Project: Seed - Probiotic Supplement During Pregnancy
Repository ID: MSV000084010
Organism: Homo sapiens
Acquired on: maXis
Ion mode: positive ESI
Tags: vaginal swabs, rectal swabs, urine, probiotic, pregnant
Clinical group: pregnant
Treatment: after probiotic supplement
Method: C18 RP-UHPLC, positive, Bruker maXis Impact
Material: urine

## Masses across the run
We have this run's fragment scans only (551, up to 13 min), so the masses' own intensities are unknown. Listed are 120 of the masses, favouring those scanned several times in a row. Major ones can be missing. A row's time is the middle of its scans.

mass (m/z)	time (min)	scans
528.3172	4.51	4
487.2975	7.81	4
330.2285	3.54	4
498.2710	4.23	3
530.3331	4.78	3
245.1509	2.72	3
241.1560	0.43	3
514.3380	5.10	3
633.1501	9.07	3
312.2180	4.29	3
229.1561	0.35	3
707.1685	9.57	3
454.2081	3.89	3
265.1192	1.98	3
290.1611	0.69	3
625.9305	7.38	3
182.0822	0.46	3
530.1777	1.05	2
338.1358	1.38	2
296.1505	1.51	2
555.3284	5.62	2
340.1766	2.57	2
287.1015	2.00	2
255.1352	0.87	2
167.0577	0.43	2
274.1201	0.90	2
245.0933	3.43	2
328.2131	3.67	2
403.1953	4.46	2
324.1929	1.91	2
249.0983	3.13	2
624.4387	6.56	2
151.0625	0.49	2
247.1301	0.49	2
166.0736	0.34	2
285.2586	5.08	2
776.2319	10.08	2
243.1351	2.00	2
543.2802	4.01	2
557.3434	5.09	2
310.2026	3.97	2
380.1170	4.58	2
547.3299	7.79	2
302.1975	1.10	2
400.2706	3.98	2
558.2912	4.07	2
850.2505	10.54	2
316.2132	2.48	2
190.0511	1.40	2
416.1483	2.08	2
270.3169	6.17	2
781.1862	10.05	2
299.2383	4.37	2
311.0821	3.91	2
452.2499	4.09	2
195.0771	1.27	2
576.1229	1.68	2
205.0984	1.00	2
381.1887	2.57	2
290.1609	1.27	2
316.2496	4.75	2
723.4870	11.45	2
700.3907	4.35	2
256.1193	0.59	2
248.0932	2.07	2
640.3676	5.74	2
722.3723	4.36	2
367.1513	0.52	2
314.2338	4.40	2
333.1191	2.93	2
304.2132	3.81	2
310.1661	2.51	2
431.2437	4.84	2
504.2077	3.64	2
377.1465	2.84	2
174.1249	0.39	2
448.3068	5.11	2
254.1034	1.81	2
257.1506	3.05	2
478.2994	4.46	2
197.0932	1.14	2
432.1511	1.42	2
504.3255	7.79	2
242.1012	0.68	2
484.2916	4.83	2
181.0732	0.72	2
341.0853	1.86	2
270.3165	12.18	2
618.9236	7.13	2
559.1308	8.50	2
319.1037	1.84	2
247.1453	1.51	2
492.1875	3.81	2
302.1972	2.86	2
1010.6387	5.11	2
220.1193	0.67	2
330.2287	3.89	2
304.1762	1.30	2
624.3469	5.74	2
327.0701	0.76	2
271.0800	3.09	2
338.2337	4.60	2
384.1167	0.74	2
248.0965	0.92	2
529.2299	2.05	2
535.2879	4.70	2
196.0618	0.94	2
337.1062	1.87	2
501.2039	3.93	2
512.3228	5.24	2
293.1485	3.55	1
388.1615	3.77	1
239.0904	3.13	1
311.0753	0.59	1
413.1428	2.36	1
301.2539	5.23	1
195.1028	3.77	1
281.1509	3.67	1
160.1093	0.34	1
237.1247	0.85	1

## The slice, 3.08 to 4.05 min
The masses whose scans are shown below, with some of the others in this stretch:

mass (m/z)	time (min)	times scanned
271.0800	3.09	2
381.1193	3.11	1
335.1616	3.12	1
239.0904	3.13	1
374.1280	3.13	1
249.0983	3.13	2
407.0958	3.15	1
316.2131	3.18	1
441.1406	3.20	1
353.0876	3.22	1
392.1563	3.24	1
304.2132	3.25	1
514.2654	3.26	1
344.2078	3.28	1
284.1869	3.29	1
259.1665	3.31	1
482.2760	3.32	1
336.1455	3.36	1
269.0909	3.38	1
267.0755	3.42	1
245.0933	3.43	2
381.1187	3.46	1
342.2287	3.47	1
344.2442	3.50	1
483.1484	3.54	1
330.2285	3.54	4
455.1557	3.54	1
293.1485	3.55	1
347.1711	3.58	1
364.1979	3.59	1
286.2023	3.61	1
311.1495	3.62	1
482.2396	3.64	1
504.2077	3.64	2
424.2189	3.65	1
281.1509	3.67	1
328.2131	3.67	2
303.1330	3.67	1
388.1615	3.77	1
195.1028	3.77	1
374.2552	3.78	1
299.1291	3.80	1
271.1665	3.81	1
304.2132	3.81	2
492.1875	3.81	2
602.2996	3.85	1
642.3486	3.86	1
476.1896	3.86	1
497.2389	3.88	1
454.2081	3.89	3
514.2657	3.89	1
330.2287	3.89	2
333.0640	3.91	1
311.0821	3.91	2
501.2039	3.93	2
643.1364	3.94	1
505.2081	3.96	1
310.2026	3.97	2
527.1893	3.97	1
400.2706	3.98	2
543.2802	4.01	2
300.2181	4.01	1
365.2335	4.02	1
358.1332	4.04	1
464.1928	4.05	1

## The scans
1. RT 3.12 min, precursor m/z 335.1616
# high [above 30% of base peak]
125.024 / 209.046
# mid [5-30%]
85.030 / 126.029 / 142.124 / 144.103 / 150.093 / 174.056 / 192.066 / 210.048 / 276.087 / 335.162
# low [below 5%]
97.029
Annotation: Best ion formula, uncertain: C17H23N2O5+.
Structure candidates for C17H22N2O5 [M+H]+, most likely first: C[N+](C)(C)CC(CC(=O)[O-])OC(=O)c1ccc(Cn2cccc2)o1 (in silico): 16%; not listed: 84%
Peak assignments: 85.030 C4H5O2+; 125.024 C6H5O3+; 142.124 C8H16NO+; 144.103 C7H14NO2+; 150.093 C9H12NO+; 174.056 C10H8NO2+; 192.066 C10H10NO3+; 209.046 C10H9O5+; 276.087 C14H14NO5+ (loss of C3H9N); 335.162 C17H23N2O5+ precursor

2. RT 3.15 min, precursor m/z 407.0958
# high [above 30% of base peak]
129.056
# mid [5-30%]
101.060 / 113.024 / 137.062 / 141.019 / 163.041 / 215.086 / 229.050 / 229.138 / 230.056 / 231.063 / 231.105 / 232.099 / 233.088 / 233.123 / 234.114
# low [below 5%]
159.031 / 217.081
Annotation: Neutral losses: C6H8O6 to 231.063. Fragments with one fitting formula: 113.024 C5H5O3+. Tentative formulas, best first: C15H23N2O7S2+, score 0.13.

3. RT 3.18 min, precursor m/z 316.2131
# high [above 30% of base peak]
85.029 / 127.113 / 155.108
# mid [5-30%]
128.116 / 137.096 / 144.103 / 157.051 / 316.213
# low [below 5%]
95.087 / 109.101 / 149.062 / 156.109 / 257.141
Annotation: acylcarnitine; CAR 9:1;O; C16H29NO5; [M+H]+. Only the carbons, unsaturation and extra oxygens of the chain are known.
Peak assignments: 85.029 C4H5O2+; 95.087 C7H11+; 127.113 C8H15O+; 137.096 C9H13O+; 144.103 C7H14NO2+; 155.108 C9H15O2+; 157.051 C7H9O4+; 257.141 C13H21O5+ (loss of C3H9N); 316.213 C16H30NO5+ precursor

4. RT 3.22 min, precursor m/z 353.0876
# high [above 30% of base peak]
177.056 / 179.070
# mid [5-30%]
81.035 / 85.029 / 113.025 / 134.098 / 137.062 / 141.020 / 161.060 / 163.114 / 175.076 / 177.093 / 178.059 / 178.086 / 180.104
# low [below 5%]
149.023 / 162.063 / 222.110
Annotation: C16H17O9+; most likely C16H16O9 as [M+H]+. No structure assigned.
Peak assignments: 81.035 C5H5O+; 85.029 C4H5O2+; 113.025 C5H5O3+; 141.020 C6H5O4+; 149.023 C8H5O3+; 161.060 C10H9O2+; 175.076 C11H11O2+; 177.056 C10H9O3+; 177.093 C11H13O2+; 179.070 C10H11O3+

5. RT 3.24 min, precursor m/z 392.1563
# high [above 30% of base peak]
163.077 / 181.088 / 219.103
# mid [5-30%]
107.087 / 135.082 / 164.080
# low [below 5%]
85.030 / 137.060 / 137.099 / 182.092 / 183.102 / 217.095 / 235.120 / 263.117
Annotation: C16H26NO10+; most likely C16H22O10 as [M+NH4]+. No structure assigned.
Peak assignments: 107.087 C8H11+; 135.082 C9H11O+; 137.060 C8H9O2+; 163.077 C10H11O2+; 181.088 C10H13O3+; 219.103 C13H15O3+; 235.120 C10H19O6+

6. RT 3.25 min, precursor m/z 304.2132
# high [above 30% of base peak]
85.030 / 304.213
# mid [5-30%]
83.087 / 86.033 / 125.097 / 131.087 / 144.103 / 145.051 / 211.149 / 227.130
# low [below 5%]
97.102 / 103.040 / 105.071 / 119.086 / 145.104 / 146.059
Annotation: Lipid: CAR 8:0;O (C15H29NO5, [M+H]+). Only the carbons, unsaturation and extra oxygens of the chain are known.
Peak assignments: 83.087 C6H11+; 85.030 C4H5O2+; 97.102 C7H13+; 103.040 C4H7O3+; 119.086 C9H11+; 125.097 C8H13O+; 131.087 C10H11+; 144.103 C7H14NO2+; 145.051 C6H9O4+; 227.130 C12H19O4+; 304.213 C15H30NO5+ precursor

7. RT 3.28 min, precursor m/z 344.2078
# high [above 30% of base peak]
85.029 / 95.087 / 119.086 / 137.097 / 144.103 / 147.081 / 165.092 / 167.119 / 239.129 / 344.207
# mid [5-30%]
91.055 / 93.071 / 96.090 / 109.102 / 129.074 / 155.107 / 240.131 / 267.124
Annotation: Level 3: CAR 10:2;O2 | C17H29NO6 | [M+H]+. The places of the oxygens and of any double bond are not determined.
Peak assignments: 85.029 C4H5O2+; 91.055 C7H7+; 93.071 C7H9+; 95.087 C7H11+; 109.102 C8H13+; 119.086 C9H11+; 137.097 C9H13O+; 144.103 C7H14NO2+; 147.081 C10H11O+; 155.107 C9H15O2+; 165.092 C10H13O2+; 239.129 C13H19O4+; 267.124 C14H19O5+; 344.207 C17H30NO6+ precursor

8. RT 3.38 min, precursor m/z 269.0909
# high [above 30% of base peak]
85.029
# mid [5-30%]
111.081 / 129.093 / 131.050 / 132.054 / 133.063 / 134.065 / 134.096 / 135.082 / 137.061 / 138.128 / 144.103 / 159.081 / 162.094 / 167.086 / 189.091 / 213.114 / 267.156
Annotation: C13H14N2NaO3+; most likely C13H14N2O3 as [M+Na]+. No structure assigned. Another ion of the same compound would help confirm this.
Peak assignments: 85.029 C4H5O2+; 111.081 C7H11O+; 131.050 C9H7O+; 133.063 C7H10NaO+; 134.096 C9H12N+; 135.082 C9H11O+; 137.061 C8H9O2+; 159.081 C11H11O+

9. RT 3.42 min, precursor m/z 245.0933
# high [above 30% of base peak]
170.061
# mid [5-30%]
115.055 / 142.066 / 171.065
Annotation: C13H13N2O3+; most likely C13H12N2O3 as [M+H]+. No structure assigned. Likely class: Carboxylic acids and derivatives.
Peak assignments: 115.055 C9H7+; 142.066 C10H8N+; 170.061 C11H8NO+ (loss of C2H5NO2)

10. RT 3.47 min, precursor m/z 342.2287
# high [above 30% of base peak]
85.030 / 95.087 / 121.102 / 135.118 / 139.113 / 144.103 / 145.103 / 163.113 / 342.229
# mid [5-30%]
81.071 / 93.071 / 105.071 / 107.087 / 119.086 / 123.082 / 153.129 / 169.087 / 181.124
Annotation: Level 3: CAR 11:2;O | C18H31NO5 | [M+H]+.
Peak assignments: 81.071 C6H9+; 85.030 C4H5O2+; 93.071 C7H9+; 95.087 C7H11+; 105.071 C8H9+; 107.087 C8H11+; 119.086 C9H11+; 121.102 C9H13+; 123.082 C8H11O+; 135.118 C10H15+; 139.113 C9H15O+; 144.103 C7H14NO2+; 145.103 C11H13+; 153.129 C10H17O+; 163.113 C11H15O+; 169.087 C9H13O3+; 181.124 C11H17O2+; 342.229 C18H32NO5+ precursor

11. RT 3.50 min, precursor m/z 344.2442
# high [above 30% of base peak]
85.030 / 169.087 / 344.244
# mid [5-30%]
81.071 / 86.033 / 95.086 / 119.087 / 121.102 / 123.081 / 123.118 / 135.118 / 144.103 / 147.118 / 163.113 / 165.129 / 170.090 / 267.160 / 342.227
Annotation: CAR 11:1;O, C18H33NO5, [M+H]+; acylcarnitine by its class-specific fragments.
Peak assignments: 81.071 C6H9+; 85.030 C4H5O2+; 95.086 C7H11+; 119.087 C9H11+; 121.102 C9H13+; 123.081 C8H11O+; 123.118 C9H15+; 135.118 C10H15+; 144.103 C7H14NO2+; 147.118 C11H15+; 163.113 C11H15O+; 165.129 C11H17O+; 169.087 C9H13O3+; 267.160 C15H23O4+; 344.244 C18H34NO5+ precursor

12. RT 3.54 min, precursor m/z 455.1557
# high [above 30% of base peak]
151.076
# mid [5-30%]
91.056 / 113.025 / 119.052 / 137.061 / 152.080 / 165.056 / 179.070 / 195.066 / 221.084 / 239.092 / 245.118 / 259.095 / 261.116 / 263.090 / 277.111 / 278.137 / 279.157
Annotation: Fragments with one fitting formula: 113.025 C5H5O3+, 91.056 C7H7+.

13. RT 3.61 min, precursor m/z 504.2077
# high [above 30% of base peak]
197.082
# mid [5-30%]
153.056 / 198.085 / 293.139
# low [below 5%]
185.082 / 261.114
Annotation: C22H34NO12+; most likely C22H30O12 as [M+NH4]+. No structure assigned.
Peak assignments: 153.056 C8H9O3+; 197.082 C10H13O4+; 293.139 C16H21O5+

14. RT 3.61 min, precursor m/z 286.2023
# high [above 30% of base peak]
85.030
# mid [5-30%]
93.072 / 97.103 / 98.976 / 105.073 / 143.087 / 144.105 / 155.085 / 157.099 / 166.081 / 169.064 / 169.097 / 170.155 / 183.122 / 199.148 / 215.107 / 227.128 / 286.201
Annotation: Ion formula C15H28NO4+; adduct and structure open. Likely class: Fatty Acyls.
Peak assignments: 85.030 C4H5O2+; 97.103 C7H13+; 143.087 C11H11+; 170.155 C10H20NO+; 227.128 C12H19O4+ (loss of C3H9N); 286.201 C15H28NO4+ precursor

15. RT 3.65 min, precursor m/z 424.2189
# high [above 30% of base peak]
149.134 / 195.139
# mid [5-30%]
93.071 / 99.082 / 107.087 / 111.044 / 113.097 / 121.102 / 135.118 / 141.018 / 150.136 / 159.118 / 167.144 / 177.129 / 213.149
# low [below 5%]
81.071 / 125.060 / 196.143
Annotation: C18H34NO10+; most likely C18H30O10 as [M+NH4]+. No structure assigned.
Peak assignments: 81.071 C6H9+; 93.071 C7H9+; 99.082 C6H11O+; 107.087 C8H11+; 111.044 C6H7O2+; 113.097 C7H13O+; 121.102 C9H13+; 135.118 C10H15+; 141.018 C6H5O4+; 149.134 C11H17+; 159.118 C12H15+; 167.144 C11H19O+; 177.129 C12H17O+; 195.139 C12H19O2+; 213.149 C12H21O3+

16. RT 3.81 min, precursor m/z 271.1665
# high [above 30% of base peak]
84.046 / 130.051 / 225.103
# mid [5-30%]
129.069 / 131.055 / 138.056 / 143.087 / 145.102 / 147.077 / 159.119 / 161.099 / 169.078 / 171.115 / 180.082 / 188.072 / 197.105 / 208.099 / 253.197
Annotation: Fragments with one fitting formula: 147.077 C5H11N2O3+, 145.102 C11H13+, 130.051 C5H8NO3+, 84.046 C4H6NO+. Often a marker: 84.046 (glutamate or glutamine fragment); isomers are possible.

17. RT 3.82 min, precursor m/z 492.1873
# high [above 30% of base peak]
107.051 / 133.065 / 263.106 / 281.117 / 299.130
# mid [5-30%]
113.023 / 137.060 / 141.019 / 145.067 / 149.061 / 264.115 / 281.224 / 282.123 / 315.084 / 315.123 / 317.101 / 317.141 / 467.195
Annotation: Likely Enterolactone 3'-glucuronide, O=C1OCC(Cc2cccc(O)c2)C1Cc1cccc(OC2OC(C(=O)O)C(O)C(O)C2O)c1 or a close isomer (C24H26O10, [M+NH4]+). Likely class: Lignan glycosides.
Structure candidates for C24H26O10 [M+NH4]+, most likely first: Enterolactone 3'-glucuronide, O=C1OCC(Cc2cccc(O)c2)C1Cc1cccc(OC2OC(C(=O)O)C(O)C(O)C2O)c1: 39%; Enterolactone 3''-glucuronide, O=C1OCC(Cc2cccc(OC3OC(C(=O)O)C(O)C(O)C3O)c2)C1Cc1cccc(O)c1: 19%; not listed: 42%
Peak assignments: 107.051 C7H7O+; 113.023 C5H5O3+; 133.065 C9H9O+; 137.060 C8H9O2+; 141.019 C6H5O4+; 145.067 C10H9O+; 149.061 C9H9O2+; 264.115 C18H16O2+•; 281.117 C18H17O3+; 299.130 C18H19O4+; 315.123 C18H19O5+; 317.141 C18H21O5+

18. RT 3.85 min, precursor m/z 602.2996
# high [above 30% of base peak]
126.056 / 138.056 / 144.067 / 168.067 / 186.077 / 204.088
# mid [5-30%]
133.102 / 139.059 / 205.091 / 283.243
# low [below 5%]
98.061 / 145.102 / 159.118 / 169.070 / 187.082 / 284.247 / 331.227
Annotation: Best ion formula, uncertain: C29H48NO10S+.
Peak assignments: 126.056 C6H8NO2+; 133.102 C10H13+; 138.056 C7H8NO2+; 144.067 C6H10NO3+; 168.067 C8H10NO3+; 186.077 C8H12NO4+; 204.088 C8H14NO5+; 283.243 C21H31+

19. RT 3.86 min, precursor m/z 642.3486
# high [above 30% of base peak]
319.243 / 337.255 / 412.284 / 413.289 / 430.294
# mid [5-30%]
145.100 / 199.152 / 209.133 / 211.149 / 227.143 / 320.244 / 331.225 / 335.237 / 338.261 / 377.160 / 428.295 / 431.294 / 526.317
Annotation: Tentatively CC(CCC(=O)NCC(=O)O)C1CCC2C3C(O)CC4CC(OC5OC(C(=O)O)C(O)C(O)C5O)CCC4(C)C3CC(O)C12C or a related isomer (C32H51NO12, [M+H]+). Likely class: Steroids and steroid derivatives.
Structure candidates for C32H51NO12 [M+H]+, most likely first: CC(CCC(=O)NCC(=O)O)C1CCC2C3C(O)CC4CC(OC5OC(C(=O)O)C(O)C(O)C5O)CCC4(C)C3CC(O)C12C: 41%; CC(CCC(=O)NCC(=O)O)C1CCC2C3C(O)CC4CC(O)CCC4(C)C3CC(OC3OC(C(=O)O)C(O)C(O)C3O)C12C (in silico): 4%; CC(CCC(=O)NCC(=O)O)C1CCC2C3CCC4CC(OC5OC(C(=O)O)C(O)C(O)C5O)CC(O)C4(C)C3CC(O)C12C: 4%; not listed: 51%
Peak assignments: 209.133 C16H17+; 211.149 C16H19+; 319.243 C24H31+; 337.255 C24H33O+; 377.160 C20H25O7+; 412.284 C23H40O6+•

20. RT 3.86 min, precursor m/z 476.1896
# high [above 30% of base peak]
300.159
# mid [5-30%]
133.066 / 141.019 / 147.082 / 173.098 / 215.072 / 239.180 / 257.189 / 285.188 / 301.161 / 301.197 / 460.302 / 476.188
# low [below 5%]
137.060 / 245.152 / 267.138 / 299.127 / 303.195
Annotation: Best ion formula, uncertain: C22H31NNaO9+. Another ion of the same compound would help confirm this.
Peak assignments: 133.066 C9H9O+; 137.060 C6H10NaO2+; 141.019 C6H5O4+; 147.082 C10H11O+; 173.098 C12H13O+; 215.072 C13H11O3+; 257.189 C16H26NaO+; 285.188 C19H25O2+; 300.159 C16H23NNaO3+; 303.195 C17H28NaO3+; 476.188 C22H31NNaO9+ precursor

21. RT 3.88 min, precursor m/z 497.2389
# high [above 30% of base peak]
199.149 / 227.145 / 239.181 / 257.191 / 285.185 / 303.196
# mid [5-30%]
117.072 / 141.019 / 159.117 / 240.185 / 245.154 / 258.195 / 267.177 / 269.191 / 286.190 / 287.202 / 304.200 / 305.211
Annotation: C25H37O10+; most likely C25H36O10 as [M+H]+. No structure assigned.
Peak assignments: 117.072 C9H9+; 141.019 C6H5O4+; 159.117 C12H15+; 199.149 C15H19+; 227.145 C16H19O+; 239.181 C18H23+; 245.154 C16H21O2+; 257.191 C18H25O+; 267.177 C19H23O+; 269.191 C19H25O+; 285.185 C19H25O2+; 287.202 C19H27O2+; 303.196 C19H27O3+

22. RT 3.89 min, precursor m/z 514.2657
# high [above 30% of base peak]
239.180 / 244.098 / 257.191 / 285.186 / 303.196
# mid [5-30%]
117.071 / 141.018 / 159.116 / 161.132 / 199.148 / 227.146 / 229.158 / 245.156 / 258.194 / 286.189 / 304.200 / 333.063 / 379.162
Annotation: Comes out with scan 21, and the two masses fit one molecule, C25H36O10, as [M+H]+ there and [M+NH4]+ here. So this ion is probably C25H40NO10+.
Peak assignments: 117.071 C9H9+; 227.146 C16H19O+; 239.180 C18H23+; 244.098 C14H14NO3+; 245.156 C16H21O2+; 257.191 C18H25O+; 285.186 C19H25O2+; 303.196 C19H27O3+; 379.162 C16H27O10+

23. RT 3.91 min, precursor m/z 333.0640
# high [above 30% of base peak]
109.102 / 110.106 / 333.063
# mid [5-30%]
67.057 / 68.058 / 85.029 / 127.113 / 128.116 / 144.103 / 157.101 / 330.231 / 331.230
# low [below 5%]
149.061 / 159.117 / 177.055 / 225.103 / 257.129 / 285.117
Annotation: [M+Na]+ of C12H14N4O4S, probably Sulfadimethoxine, COc1cc(NS(=O)(=O)c2ccc(N)cc2)nc(OC)n1. Another ion of the same compound would help confirm this.
Peak assignments: 85.029 C4H5O2+; 109.102 C8H13+; 149.061 C9H9O2+; 333.063 C12H14N4NaO4S+ precursor

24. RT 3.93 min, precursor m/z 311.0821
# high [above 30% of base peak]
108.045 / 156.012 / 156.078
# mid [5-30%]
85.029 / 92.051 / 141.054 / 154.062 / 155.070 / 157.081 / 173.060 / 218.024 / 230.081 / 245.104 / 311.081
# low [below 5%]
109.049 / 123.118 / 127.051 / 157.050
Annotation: Appears at about the same time as scan 23, and the two masses fit one molecule, C12H14N4O4S, as [M+Na]+ there and [M+H]+ here. [M+H]+ of C12H14N4O4S, probably Sulfadimethoxine, COc1cc(NS(=O)(=O)c2ccc(N)cc2)nc(OC)n1. Likely class: Benzene and substituted derivatives.
Structure candidates for C12H14N4O4S [M+H]+, most likely first: Sulfadimethoxine, COc1cc(NS(=O)(=O)c2ccc(N)cc2)nc(OC)n1: 78%; sulphamoprine, COc1cc(OC)nc(NS(=O)(=O)c2ccc(N)cc2)n1: 9%; Sulfadoxine, COc1ncnc(NS(=O)(=O)c2ccc(N)cc2)c1OC: 5%; not listed: 8%
Peak assignments: 85.029 C4H5O2+; 92.051 C6H6N+ (piece *c1ccc(N)cc1); 108.045 C6H6NO+; 123.118 C9H15+; 127.051 C5H7N2O2+; 154.062 C6H8N3O2+ (piece *Nc1cc(OC)nc(OC)n1); 156.012 C6H6NO2S+ (piece *S(=O)(=O)c1ccc(N)cc1); 156.078 C6H10N3O2+ (piece *Nc1cc(OC)nc(OC)n1); 218.024 C6H8N3O4S+ (piece *S(=O)(=O)Nc1cc(OC)nc(OC)n1); 245.104 C12H13N4O2+ (loss of H2O2S); 311.081 C12H15N4O4S+ precursor

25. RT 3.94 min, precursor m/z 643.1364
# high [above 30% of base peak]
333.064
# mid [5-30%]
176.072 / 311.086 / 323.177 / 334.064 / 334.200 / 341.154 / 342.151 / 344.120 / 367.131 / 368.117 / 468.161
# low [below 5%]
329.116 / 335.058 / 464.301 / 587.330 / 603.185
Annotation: Appears at about the same time as scan 23, and together they fit one molecule, C12H14N4O4S, as [M+Na]+ there and [2M+Na]+ here. The ion is then C24H28N8NaO8S2+.

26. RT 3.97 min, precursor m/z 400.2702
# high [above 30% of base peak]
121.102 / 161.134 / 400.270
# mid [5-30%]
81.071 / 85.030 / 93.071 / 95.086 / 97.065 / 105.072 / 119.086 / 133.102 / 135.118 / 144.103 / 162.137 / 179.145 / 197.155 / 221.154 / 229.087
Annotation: A weak lead: CAR 14:2;O2, C21H37NO6, [M+H]+.
Peak assignments: 81.071 C6H9+; 85.030 C4H5O2+; 93.071 C7H9+; 95.086 C7H11+; 97.065 C6H9O+; 105.072 C8H9+; 119.086 C9H11+; 121.102 C9H13+; 133.102 C10H13+; 135.118 C10H15+; 144.103 C7H14NO2+; 161.134 C12H17+; 179.145 C12H19O+; 197.155 C12H21O2+; 221.154 C14H21O2+; 400.270 C21H38NO6+ precursor

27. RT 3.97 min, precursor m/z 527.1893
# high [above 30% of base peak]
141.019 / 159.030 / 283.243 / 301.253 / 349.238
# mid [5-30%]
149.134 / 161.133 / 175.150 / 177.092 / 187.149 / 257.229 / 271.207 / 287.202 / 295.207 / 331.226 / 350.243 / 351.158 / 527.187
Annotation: Best ion formula, uncertain: C26H32NaO10+. This scan alone may not settle the call.
Peak assignments: 141.019 C6H5O4+; 149.134 C11H17+; 159.030 C6H7O5+; 161.133 C12H17+; 175.150 C13H19+; 177.092 C11H13O2+; 187.149 C14H19+; 257.229 C19H29+; 351.158 C20H24NaO4+; 527.187 C26H32NaO10+ precursor

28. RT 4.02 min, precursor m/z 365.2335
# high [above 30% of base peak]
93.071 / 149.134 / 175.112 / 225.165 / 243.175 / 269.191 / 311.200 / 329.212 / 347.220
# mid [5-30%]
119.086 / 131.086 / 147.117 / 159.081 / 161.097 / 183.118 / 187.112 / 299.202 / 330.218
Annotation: Tentatively Tetrahydrocortisone, CC12CCC(O)CC1CCC1C2C(=O)CC2(C)C1CCC2(O)C(=O)CO or a related isomer (C21H32O5, [M+H]+). Likely class: Steroids and steroid derivatives.
Structure candidates for C21H32O5 [M+H]+, most likely first: Tetrahydrocortisone, CC12CCC(O)CC1CCC1C2C(=O)CC2(C)C1CCC2(O)C(=O)CO: 42%; 18-Hydroxy-11-dehydrotetrahydrocorticosterone, CC12CCC(O)CC1CCC1C2C(=O)CC2(CO)C(C(=O)CO)CCC12: 9%; CC12C=CC(=O)CC1CCC1C2CCC2(C)C1C(O)CC2(O)C(O)CO: 4%; CC12C(=CC(=O)CC1O)CCC1C2CCC2(C)C1CCC2(O)C(O)CO: 4%; not listed: 41%
Peak assignments: 93.071 C7H9+; 119.086 C9H11+; 131.086 C10H11+; 147.117 C11H15+; 149.134 C11H17+; 159.081 C11H11O+; 161.097 C11H13O+; 175.112 C12H15O+; 183.118 C14H15+; 243.175 C17H23O+; 269.191 C19H25O+; 299.202 C20H27O2+; 329.212 C21H29O3+ (loss of 2 H2O)

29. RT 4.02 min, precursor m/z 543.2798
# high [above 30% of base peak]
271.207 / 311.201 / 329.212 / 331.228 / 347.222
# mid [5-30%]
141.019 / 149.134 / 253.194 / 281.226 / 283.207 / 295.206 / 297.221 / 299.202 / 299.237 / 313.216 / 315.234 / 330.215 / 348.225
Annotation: C27H43O11+; most likely C27H42O11 as [M+H]+. No structure assigned.
Structure candidates for C27H42O11 [M+H]+, most likely first: Cortolone-3-glucuronide, CC12CC(OC3OC(C(=O)O)C(O)C(O)C3O)CCC1CCC1C2C(=O)CC2(C)C1CCC2(O)C(O)CO: 27%; CC12CCC(O)CC1CCC1C2C(O)CC2(C)C1CCC2(O)C(=O)COC1OC(C(=O)O)C(O)C(O)C1O: 10%; CC12CCC(OC3OC(C(=O)O)C(O)C(O)C3O)CC1CCC1C2C(=O)CC2(C)C1CCC2(O)C(O)CO: 9%; CC12CCC(O)CC1CCC1C2C(=O)CC2(C)C1CCC2(OC(=O)C(O)C(O)C(O)C(O)CO)C(=O)CO: 5%; not listed: 49%
Peak assignments: 141.019 C6H5O4+; 149.134 C11H17+; 271.207 C19H27O+; 283.207 C20H27O+; 295.206 C21H27O+; 299.202 C20H27O2+; 299.237 C21H31O+; 315.234 C21H31O2+; 329.212 C21H29O3+; 331.228 C21H31O3+; 347.222 C21H31O4+

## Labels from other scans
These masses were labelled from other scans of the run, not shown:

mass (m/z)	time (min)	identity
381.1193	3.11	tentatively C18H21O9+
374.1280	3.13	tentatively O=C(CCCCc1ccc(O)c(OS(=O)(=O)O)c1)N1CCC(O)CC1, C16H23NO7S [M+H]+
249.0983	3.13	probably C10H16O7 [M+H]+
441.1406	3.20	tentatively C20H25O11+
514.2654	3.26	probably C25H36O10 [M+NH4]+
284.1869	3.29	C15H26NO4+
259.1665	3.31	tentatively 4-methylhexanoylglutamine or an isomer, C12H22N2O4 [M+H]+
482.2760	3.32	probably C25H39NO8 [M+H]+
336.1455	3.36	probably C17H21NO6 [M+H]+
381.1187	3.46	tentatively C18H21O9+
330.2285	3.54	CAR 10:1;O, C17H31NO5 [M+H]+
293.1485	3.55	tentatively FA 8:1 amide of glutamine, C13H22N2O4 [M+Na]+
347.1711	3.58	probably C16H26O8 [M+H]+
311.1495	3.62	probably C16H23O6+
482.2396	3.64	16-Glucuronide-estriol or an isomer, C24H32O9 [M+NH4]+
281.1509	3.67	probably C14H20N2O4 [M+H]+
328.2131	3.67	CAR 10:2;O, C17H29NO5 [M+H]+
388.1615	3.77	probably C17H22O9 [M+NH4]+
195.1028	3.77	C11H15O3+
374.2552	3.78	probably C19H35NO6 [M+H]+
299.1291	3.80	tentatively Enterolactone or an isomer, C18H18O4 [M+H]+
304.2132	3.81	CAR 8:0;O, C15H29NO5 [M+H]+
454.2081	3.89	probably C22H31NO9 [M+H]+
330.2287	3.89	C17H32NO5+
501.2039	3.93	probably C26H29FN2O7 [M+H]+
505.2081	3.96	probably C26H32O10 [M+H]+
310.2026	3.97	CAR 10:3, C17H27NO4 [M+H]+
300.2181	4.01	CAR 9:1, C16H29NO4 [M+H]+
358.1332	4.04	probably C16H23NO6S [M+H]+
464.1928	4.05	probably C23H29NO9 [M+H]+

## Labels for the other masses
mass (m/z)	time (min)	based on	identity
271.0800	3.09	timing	probably [M+Na]+ of the molecule that gives 249.0983 (C10H16O7)
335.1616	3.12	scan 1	tentatively C17H23N2O5+
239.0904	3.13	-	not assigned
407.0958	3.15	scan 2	not assigned
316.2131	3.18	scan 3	CAR 9:1;O, C16H29NO5 [M+H]+
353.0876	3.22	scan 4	probably C16H16O9 [M+H]+
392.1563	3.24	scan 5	probably C16H22O10 [M+NH4]+
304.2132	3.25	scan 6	CAR 8:0;O, C15H29NO5 [M+H]+
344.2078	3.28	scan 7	CAR 10:2;O2, C17H29NO6 [M+H]+
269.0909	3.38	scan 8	probably C13H14N2O3 [M+Na]+
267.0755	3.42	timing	probably [M+Na]+ of the molecule that gives 245.0933 (C13H12N2O3)
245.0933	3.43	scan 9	probably C13H12N2O3 [M+H]+
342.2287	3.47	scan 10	CAR 11:2;O, C18H31NO5 [M+H]+
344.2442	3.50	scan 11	CAR 11:1;O, C18H33NO5 [M+H]+
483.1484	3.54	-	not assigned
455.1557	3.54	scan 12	not assigned
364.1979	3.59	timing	probably [M+NH4]+ of the molecule that gives 347.1711 (C16H26O8)
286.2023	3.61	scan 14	C15H28NO4+
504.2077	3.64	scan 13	probably C22H30O12 [M+NH4]+
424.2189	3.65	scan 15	probably C18H30O10 [M+NH4]+
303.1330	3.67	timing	probably [M+Na]+ of the molecule that gives 281.1509 (C14H20N2O4)
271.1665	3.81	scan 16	not assigned
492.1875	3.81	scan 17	likely Enterolactone 3'-glucuronide or an isomer, C24H26O10 [M+NH4]+
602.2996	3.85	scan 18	tentatively C29H48NO10S+
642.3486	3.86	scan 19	tentatively CC(CCC(=O)NCC(=O)O)C1CCC2C3C(O)CC4CC(OC5OC(C(=O)O)C(O)C(O)C5O)CCC4(C)C3CC(O)C12C or an isomer, C32H51NO12 [M+H]+
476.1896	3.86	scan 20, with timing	probably [M+Na]+ of the molecule that gives 454.2081 (C22H31NO9)
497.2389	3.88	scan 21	probably C25H36O10 [M+H]+
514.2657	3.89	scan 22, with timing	probably [M+NH4]+ of the molecule that gives 497.2389 (C25H36O10)
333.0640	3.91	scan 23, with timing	probably [M+Na]+ of the molecule that gives 311.0821 (likely Sulfadimethoxine), often an added standard
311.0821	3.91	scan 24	likely Sulfadimethoxine, C12H14N4O4S [M+H]+, often an added standard
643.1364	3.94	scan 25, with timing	probably [2M+Na]+ of the molecule that gives 311.0821 (likely Sulfadimethoxine), often an added standard
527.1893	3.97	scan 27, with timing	probably [M+Na]+ of the molecule that gives 505.2081 (C26H32O10)
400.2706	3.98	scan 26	tentatively CAR 14:2;O2, C21H37NO6 [M+H]+
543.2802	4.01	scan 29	probably C27H42O11 [M+H]+
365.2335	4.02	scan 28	tentatively Tetrahydrocortisone or an isomer, C21H32O5 [M+H]+

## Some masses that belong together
- At 3.13 min, 2 masses probably come from one molecule, C10H16O7: 249.0983 [M+H]+ and 271.0800 [M+Na]+.
- At 3.43 min, 2 masses probably come from one molecule, C13H12N2O3: 245.0933 [M+H]+ and 267.0755 [M+Na]+.
- At 3.58 min, 2 masses probably come from one molecule, C16H26O8: 347.1711 [M+H]+ and 364.1979 [M+NH4]+.
- At 3.67 min, 2 masses probably come from one molecule, C14H20N2O4: 281.1509 [M+H]+ and 303.1330 [M+Na]+.
- At 3.88 min, 2 masses probably come from one molecule, C25H36O10: 497.2389 [M+H]+ and 514.2657 [M+NH4]+.
- At 3.89 min, 2 masses probably come from one molecule, C22H31NO9: 454.2081 [M+H]+ and 476.1896 [M+Na]+.
- At 3.91 min, 3 masses probably come from one molecule, likely Sulfadimethoxine (C12H14N4O4S), often an added standard: 311.0821 [M+H]+, 333.0640 [M+Na]+ and 643.1364 [2M+Na]+.
- At 3.96 min, 2 masses probably come from one molecule, C26H32O10: 505.2081 [M+H]+ and 527.1893 [M+Na]+.